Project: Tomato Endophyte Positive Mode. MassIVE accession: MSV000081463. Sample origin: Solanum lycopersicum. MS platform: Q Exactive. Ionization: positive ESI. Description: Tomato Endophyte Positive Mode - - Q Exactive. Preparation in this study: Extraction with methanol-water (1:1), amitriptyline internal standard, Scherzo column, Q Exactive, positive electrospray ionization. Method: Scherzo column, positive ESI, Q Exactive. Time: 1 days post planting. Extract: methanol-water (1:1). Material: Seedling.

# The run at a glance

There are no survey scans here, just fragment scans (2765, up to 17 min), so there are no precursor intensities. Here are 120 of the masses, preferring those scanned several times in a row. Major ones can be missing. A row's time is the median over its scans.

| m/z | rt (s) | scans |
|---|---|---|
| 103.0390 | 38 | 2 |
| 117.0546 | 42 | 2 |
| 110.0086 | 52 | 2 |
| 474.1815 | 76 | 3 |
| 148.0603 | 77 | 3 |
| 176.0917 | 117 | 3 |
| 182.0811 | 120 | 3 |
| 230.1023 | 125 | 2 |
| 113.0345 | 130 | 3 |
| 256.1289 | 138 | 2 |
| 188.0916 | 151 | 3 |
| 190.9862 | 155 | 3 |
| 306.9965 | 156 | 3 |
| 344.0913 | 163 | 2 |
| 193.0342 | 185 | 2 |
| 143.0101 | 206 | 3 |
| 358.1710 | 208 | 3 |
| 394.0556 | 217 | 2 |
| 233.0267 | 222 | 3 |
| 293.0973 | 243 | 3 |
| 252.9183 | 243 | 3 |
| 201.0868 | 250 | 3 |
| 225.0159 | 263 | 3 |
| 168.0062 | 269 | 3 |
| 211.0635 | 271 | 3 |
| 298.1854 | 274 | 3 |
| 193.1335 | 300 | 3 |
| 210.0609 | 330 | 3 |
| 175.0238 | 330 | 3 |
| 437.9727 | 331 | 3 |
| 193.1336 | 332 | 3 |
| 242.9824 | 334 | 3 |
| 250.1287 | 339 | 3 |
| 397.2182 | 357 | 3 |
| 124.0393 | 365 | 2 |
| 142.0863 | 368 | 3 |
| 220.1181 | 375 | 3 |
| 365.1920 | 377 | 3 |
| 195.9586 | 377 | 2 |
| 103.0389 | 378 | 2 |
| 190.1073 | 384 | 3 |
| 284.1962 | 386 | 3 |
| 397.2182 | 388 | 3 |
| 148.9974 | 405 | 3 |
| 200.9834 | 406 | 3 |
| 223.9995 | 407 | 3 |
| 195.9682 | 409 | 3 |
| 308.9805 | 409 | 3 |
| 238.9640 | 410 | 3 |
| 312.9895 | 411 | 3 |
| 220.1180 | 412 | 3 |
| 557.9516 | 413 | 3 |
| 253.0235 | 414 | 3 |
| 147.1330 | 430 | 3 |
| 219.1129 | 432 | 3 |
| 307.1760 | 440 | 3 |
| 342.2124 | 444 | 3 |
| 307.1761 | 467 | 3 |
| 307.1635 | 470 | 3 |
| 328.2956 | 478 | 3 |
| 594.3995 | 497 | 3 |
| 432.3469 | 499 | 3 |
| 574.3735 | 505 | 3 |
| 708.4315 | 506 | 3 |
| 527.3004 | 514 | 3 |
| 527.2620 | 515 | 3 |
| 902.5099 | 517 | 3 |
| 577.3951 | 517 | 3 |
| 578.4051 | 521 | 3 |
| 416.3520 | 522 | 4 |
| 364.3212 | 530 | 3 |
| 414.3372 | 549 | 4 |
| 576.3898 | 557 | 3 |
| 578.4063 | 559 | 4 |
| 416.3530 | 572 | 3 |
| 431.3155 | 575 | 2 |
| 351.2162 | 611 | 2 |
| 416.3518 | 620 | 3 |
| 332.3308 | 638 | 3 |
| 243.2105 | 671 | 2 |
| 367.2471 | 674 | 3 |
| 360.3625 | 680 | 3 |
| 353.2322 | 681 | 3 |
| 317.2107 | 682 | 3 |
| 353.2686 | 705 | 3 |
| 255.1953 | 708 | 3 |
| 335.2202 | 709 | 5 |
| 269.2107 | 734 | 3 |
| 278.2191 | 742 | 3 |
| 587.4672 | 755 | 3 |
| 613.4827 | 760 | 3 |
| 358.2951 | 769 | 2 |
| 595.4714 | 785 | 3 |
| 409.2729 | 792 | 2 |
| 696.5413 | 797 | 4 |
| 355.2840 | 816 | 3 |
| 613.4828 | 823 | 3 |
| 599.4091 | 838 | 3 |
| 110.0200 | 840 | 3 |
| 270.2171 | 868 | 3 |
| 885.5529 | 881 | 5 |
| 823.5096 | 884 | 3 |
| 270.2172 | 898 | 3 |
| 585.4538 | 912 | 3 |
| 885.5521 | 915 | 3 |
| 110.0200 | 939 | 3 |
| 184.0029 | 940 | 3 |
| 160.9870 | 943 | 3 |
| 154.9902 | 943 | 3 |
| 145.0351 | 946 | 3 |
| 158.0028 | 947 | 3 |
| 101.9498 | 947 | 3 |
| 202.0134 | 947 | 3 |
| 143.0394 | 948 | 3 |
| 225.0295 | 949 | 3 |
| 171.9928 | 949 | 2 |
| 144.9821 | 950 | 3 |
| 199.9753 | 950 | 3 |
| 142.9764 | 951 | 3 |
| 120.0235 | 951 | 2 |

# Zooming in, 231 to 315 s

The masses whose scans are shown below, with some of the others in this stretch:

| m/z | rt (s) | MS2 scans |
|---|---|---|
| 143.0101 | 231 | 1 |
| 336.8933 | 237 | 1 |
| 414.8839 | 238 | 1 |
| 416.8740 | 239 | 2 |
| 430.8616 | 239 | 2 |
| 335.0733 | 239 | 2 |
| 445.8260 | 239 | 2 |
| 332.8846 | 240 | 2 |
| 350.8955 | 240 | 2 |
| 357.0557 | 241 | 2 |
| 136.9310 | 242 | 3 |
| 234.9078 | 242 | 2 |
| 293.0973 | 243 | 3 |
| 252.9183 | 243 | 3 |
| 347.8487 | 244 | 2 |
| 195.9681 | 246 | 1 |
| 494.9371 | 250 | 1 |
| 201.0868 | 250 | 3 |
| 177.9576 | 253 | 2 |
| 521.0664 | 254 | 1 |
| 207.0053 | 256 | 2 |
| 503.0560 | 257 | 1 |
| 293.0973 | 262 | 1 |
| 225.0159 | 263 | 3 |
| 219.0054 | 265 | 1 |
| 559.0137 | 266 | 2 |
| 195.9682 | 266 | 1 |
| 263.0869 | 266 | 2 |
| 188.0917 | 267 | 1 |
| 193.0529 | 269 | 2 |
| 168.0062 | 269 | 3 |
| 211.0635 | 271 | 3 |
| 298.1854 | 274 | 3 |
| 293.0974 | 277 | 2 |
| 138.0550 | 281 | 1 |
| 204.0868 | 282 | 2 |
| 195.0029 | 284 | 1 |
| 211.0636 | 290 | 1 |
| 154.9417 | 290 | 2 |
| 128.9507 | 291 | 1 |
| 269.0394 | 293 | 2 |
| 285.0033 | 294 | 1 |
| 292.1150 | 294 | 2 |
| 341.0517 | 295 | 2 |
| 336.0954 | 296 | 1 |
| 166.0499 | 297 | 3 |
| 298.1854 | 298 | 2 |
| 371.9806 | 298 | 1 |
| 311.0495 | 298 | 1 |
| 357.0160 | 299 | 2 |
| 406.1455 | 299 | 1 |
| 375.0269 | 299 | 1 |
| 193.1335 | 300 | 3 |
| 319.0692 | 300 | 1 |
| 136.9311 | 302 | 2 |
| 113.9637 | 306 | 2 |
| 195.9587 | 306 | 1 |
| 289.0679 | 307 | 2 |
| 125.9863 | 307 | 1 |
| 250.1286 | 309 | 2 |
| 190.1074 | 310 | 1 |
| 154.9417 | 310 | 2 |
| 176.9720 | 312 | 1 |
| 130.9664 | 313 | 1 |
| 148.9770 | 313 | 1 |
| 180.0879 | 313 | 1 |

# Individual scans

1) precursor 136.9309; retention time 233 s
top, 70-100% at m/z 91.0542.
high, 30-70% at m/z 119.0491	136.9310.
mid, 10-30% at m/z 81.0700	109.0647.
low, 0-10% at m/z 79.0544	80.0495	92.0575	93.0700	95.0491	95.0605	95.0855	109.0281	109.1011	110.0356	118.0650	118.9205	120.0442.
No confident match or formula.

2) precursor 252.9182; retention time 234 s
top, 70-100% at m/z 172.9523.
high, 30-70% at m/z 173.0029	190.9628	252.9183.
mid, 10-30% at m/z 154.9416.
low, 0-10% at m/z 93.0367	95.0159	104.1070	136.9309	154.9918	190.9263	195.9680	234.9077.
Likely inorganic or metal-containing ion.

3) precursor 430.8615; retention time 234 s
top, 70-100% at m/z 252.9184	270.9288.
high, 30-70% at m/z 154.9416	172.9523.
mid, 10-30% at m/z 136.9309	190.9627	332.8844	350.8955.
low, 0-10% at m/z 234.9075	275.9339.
Likely inorganic or metal-containing ion.

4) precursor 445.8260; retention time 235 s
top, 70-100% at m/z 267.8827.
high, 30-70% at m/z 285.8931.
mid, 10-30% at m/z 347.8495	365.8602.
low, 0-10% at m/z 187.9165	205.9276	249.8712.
Likely inorganic or metal-containing ion.

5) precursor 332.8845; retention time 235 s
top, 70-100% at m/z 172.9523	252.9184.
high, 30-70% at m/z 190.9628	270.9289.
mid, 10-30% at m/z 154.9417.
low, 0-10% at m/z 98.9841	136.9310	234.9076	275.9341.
Likely inorganic or metal-containing ion.

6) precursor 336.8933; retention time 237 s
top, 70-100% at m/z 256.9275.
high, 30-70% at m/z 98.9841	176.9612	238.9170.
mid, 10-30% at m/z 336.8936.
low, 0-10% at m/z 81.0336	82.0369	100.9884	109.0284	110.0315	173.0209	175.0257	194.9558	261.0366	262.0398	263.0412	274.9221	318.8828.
Likely inorganic or metal-containing ion.

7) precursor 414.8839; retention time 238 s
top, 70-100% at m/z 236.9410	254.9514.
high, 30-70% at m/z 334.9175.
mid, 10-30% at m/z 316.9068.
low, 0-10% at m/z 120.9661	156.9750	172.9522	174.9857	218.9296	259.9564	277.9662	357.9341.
Likely inorganic or metal-containing ion.

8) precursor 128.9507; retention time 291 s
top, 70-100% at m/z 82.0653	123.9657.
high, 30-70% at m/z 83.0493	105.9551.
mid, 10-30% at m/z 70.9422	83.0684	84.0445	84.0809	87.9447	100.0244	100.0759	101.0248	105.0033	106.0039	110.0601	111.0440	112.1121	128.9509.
Not annotated.

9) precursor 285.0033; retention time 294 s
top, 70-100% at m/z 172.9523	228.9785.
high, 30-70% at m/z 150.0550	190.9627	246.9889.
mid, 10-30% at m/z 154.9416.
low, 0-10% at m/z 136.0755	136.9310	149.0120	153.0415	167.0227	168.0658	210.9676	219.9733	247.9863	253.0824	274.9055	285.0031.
Likely inorganic or metal-containing ion.

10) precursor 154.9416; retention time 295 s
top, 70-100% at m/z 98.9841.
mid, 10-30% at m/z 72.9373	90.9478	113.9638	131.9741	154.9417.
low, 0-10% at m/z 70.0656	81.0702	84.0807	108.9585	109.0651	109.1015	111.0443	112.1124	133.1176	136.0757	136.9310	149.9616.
Unassigned.

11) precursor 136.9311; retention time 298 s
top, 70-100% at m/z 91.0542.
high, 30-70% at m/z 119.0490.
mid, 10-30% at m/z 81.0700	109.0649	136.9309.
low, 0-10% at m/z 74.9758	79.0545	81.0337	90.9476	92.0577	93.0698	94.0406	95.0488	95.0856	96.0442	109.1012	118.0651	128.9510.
No confident match or formula.

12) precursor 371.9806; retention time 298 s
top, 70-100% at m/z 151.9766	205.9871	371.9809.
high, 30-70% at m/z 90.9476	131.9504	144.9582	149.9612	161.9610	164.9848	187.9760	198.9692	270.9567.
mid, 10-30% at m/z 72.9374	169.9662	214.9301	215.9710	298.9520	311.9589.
Likely inorganic or metal-containing ion.

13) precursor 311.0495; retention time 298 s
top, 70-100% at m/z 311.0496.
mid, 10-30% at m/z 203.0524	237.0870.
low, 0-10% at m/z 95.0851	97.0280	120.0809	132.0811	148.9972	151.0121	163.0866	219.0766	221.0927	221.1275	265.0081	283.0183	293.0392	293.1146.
Ion C8H17NaO9P+, likely [M+Na]+ of C8H17O9P; structure open. Another ion of the same compound would help confirm this.
Assigned peaks:
  311.0496 C8H17NaO9P+ precursor
  293.0392 C8H15NaO8P+ (H2O lost)
  265.0081 C6H11NaO8P+ (C2H6O lost)
  203.0524 C6H12NaO6+
  148.9972 C2H7NaO4P+

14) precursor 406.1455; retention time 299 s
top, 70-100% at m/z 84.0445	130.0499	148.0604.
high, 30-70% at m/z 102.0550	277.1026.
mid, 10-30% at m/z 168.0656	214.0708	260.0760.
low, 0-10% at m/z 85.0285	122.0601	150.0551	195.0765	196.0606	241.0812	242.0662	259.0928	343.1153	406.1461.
[M+H]+ of C15H23N3O10; best candidate, uncertain: H-gamma-Glu-gamma-Glu-Glu-OH, NC(CCC(=O)NC(CCC(=O)NC(CCC(=O)O)C(=O)O)C(=O)O)C(=O)O. Class: Carboxylic acids and derivatives.
Assigned peaks:
  406.1461 C15H24N3O10+ precursor
  277.1026 C10H17N2O7+
  260.0760 C10H14NO7+
  259.0928 C10H15N2O6+
  242.0662 C10H12NO6+
  214.0708 C9H12NO5+
  196.0606 C9H10NO4+
  168.0656 C8H10NO3+
  148.0604 C5H10NO4+
  130.0499 C5H8NO3+
  102.0550 C4H8NO2+
  85.0285 C4H5O2+
  84.0445 C4H6NO+
Possible structures for C15H23N3O10 [M+H]+ (probability):
  55% H-gamma-Glu-gamma-Glu-Glu-OH, NC(CCC(=O)NC(CCC(=O)NC(CCC(=O)O)C(=O)O)C(=O)O)C(=O)O
  6% H-Glu-Glu-Glu-OH, NC(CCC(=O)O)C(=O)NC(CCC(=O)O)C(=O)NC(CCC(=O)O)C(=O)O
  5% NC(CCC(=O)NC(CCC(=O)O)C(=O)NC(CCC(=O)O)C(=O)O)C(=O)O
  3% NC(CCC(=O)O)C(=O)NC(CCC(=O)NC(CCC(=O)O)C(=O)O)C(=O)O
  31% not listed

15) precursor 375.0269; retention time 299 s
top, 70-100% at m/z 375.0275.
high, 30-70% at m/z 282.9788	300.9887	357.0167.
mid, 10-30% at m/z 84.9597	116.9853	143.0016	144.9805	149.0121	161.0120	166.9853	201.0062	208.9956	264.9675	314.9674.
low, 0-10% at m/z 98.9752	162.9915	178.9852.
Likely metal adduct ion.

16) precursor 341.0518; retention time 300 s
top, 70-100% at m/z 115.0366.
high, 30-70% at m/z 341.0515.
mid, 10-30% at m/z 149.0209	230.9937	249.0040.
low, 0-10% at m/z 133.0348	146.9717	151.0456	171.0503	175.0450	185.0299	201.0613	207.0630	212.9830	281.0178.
Likely O=S(=O)(O)CC1OC(OCC(O)CO)C(O)C(O)C1O or a close isomer (C9H18O10S, [M+Na]+). Class: Glycerolipids.
Assigned peaks:
  341.0515 C9H18NaO10S+ precursor
  249.0040 C6H10NaO7S+ (C3H8O3 lost)
  115.0366 C3H8NaO3+

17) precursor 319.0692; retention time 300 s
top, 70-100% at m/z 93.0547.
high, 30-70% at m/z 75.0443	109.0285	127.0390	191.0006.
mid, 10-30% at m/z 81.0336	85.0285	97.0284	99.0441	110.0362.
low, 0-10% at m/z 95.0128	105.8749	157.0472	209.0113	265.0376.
[M+H]+ of C9H18O10S; a weak lead is O=S(=O)(O)CC1OC(OCC(O)CO)C(O)C(O)C1O or something close to it. Class: Glycerolipids.
Assigned peaks:
  265.0376 C9H13O7S+ (3 H2O lost)
  209.0113 C6H9O6S+
  191.0006 C6H7O5S+
  127.0390 C6H7O3+
  110.0362 C6H6O2+•
  109.0285 C6H5O2+
  99.0441 C5H7O2+
  97.0284 C5H5O2+
  93.0547 C3H9O3+
  85.0285 C4H5O2+
  81.0336 C5H5O+
  75.0443 C3H7O2+

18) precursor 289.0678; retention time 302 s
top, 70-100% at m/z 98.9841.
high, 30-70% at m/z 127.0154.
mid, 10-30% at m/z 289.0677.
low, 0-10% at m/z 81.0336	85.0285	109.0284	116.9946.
Ion C8H18O9P+, likely [M+H]+ of C8H17O9P; structure open.
Assigned peaks:
  289.0677 C8H18O9P+ precursor
  127.0154 C2H8O4P+
  109.0284 C6H5O2+
  98.9841 H4O4P+
  81.0336 C5H5O+
Possible structures for C8H17O9P [M+H]+ (probability):
  46% ethyl (2,3,4,5,6-pentahydroxycyclohexyl) hydrogen phosphate, CCOP(=O)(O)OC1C(O)C(O)C(O)C(O)C1O
  54% not listed

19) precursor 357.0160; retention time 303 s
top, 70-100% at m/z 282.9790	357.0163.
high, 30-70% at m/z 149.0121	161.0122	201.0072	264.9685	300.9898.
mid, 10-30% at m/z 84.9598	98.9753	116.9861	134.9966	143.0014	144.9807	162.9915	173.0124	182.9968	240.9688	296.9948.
Losses from the precursor: C2H4O2 to 296.9948.

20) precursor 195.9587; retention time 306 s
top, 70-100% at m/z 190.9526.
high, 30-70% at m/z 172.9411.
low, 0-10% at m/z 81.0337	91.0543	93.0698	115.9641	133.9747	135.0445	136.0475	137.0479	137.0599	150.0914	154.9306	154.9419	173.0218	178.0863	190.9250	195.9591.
Unassigned.

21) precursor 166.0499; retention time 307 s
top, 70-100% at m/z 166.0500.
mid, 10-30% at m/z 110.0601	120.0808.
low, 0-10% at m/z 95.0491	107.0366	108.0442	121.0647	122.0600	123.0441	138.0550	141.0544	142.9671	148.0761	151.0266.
Ion C8H8NO3+, likely [M+H]+ of C8H7NO3; structure open.
Assigned peaks:
  166.0500 C8H8NO3+ precursor
  151.0266 C7H5NO3+•
  138.0550 C7H8NO2+ (CO lost)
  123.0441 C7H7O2+ (HNCO lost)
  122.0600 C7H8NO+ (CO2 lost)
  110.0601 C6H8NO+ (C2O2 lost)
  108.0442 C6H6NO+ (C2H2O2 lost)
  107.0366 C6H5NO+•
  95.0491 C6H7O+ (C2HNO2 lost)
Possible structures for C8H7NO3 [M+H]+ (probability):
  46% Coixol, COc1ccc2nc(O)oc2c1
  11% 5-methoxy-3H-1,3-benzoxazol-2-one, COc1ccc2oc(=O)[nH]c2c1
  43% not listed

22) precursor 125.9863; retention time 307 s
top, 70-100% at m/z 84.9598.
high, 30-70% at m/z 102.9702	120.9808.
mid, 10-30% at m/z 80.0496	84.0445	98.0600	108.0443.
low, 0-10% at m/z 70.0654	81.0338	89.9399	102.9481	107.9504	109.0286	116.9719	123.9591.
Likely calcium adduct ion: CaC3H4NO2+.

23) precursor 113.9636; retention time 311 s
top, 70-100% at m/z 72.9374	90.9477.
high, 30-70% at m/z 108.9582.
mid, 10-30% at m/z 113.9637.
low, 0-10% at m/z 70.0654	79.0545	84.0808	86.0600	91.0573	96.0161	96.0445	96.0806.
Likely iron adduct ion: FeC2H4NO+.

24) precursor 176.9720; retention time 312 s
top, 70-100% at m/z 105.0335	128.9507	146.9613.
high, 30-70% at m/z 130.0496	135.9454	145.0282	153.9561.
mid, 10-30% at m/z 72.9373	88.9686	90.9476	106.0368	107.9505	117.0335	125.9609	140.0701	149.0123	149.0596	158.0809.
Likely iron adduct ion: FeC4H6N2ONa+. A better scan would help confirm this.

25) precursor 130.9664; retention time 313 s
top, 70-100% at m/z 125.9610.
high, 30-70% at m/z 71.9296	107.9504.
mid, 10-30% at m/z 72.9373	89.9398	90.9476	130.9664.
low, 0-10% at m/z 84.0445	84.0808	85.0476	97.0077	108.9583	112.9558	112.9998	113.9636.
Likely inorganic or metal-containing ion.

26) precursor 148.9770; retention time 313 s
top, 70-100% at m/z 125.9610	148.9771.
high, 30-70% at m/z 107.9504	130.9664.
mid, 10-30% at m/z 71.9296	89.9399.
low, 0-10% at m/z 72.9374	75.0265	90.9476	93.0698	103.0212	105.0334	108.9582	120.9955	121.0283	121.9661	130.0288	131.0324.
Likely inorganic or metal-containing ion.

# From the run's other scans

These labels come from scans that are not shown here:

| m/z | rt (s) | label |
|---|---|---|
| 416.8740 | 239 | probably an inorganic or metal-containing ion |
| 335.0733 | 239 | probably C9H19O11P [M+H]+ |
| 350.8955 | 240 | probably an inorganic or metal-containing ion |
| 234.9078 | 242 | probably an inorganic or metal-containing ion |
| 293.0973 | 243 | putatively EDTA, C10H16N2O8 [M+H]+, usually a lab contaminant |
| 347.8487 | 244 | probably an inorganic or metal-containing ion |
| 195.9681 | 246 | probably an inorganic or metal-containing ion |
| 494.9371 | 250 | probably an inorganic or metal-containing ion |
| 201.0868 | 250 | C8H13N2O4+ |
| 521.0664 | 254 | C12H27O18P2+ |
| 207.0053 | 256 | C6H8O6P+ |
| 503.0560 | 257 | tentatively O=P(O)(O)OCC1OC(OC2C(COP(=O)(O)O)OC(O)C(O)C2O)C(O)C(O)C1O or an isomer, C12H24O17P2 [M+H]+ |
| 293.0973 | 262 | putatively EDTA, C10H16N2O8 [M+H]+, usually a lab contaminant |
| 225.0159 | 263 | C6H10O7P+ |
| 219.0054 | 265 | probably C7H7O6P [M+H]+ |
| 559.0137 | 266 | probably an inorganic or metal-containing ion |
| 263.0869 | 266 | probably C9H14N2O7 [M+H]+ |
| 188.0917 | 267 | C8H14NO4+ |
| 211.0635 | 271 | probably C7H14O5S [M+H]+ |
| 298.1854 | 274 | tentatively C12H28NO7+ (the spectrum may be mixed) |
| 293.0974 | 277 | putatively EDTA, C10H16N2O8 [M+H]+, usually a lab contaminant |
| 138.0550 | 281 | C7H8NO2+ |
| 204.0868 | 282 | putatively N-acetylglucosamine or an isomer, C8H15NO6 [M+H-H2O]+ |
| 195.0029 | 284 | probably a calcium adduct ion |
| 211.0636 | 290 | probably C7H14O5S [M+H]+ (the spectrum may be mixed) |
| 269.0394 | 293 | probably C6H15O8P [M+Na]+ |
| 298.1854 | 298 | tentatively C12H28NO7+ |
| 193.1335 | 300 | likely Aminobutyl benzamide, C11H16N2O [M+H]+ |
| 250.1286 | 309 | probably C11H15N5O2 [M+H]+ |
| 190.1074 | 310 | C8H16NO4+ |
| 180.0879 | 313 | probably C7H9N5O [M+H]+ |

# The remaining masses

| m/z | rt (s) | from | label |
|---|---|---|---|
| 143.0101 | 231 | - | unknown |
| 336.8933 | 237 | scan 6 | probably an inorganic or metal-containing ion |
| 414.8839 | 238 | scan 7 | probably an inorganic or metal-containing ion |
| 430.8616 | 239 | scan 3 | probably an inorganic or metal-containing ion |
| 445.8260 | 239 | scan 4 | probably an inorganic or metal-containing ion |
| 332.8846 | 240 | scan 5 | probably an inorganic or metal-containing ion |
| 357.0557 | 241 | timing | probably [M+Na]+ of the molecule that gives 335.0733 (C9H19O11P) |
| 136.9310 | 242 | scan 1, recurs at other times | unknown (perhaps background, or a peak's tail) |
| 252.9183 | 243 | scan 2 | probably an inorganic or metal-containing ion |
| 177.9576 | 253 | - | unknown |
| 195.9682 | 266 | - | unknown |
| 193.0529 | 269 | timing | probably [M+H-H2O]+ of the molecule that gives 211.0635 (C7H14O5S) |
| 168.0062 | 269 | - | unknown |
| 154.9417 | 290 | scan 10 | unknown |
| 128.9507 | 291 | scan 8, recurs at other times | unknown (perhaps background, or a peak's tail) |
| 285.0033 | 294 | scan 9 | probably an inorganic or metal-containing ion |
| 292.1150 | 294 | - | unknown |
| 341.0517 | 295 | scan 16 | likely O=S(=O)(O)CC1OC(OCC(O)CO)C(O)C(O)C1O or an isomer, C9H18O10S [M+Na]+ |
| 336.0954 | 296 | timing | probably [M+NH4]+ of the molecule that gives 341.0517 (likely O=S(=O)(O)CC1OC(OCC(O)CO)C(O)C(O)C1O or an isomer) |
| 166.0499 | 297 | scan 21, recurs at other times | probably C8H7NO3 [M+H]+ (perhaps background, or a peak's tail) |
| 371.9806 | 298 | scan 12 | probably an inorganic or metal-containing ion |
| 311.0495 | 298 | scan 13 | probably C8H17O9P [M+Na]+ |
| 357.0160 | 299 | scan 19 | unknown |
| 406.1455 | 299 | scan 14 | tentatively H-gamma-Glu-gamma-Glu-Glu-OH, C15H23N3O10 [M+H]+ |
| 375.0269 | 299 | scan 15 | probably a metal adduct ion |
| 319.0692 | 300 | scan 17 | tentatively O=S(=O)(O)CC1OC(OCC(O)CO)C(O)C(O)C1O or an isomer, C9H18O10S [M+H]+ |
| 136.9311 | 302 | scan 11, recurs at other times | unknown (perhaps background, or a peak's tail) |
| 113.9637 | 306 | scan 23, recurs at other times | probably an iron adduct ion (perhaps background, or a peak's tail) |
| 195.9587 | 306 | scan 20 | unknown |
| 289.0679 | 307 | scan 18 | probably C8H17O9P [M+H]+ |
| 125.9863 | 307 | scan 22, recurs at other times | probably a calcium adduct ion (perhaps background, or a peak's tail) |
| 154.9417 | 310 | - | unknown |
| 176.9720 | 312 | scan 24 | probably an iron adduct ion |
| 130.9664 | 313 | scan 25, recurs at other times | probably an inorganic or metal-containing ion (perhaps background, or a peak's tail) |
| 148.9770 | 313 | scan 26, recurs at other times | probably an inorganic or metal-containing ion (perhaps background, or a peak's tail) |

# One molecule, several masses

- At 239 s, 2 masses probably come from one molecule, C9H19O11P: 335.0733 [M+H]+ and 357.0557 [M+Na]+.
- At 271 s, 2 masses probably come from one molecule, C7H14O5S: 211.0635 [M+H]+ and 193.0529 [M+H-H2O]+.
- At 295 s, 2 masses probably come from one molecule, likely O=S(=O)(O)CC1OC(OCC(O)CO)C(O)C(O)C1O or an isomer (C9H18O10S): 341.0517 [M+Na]+ and 336.0954 [M+NH4]+.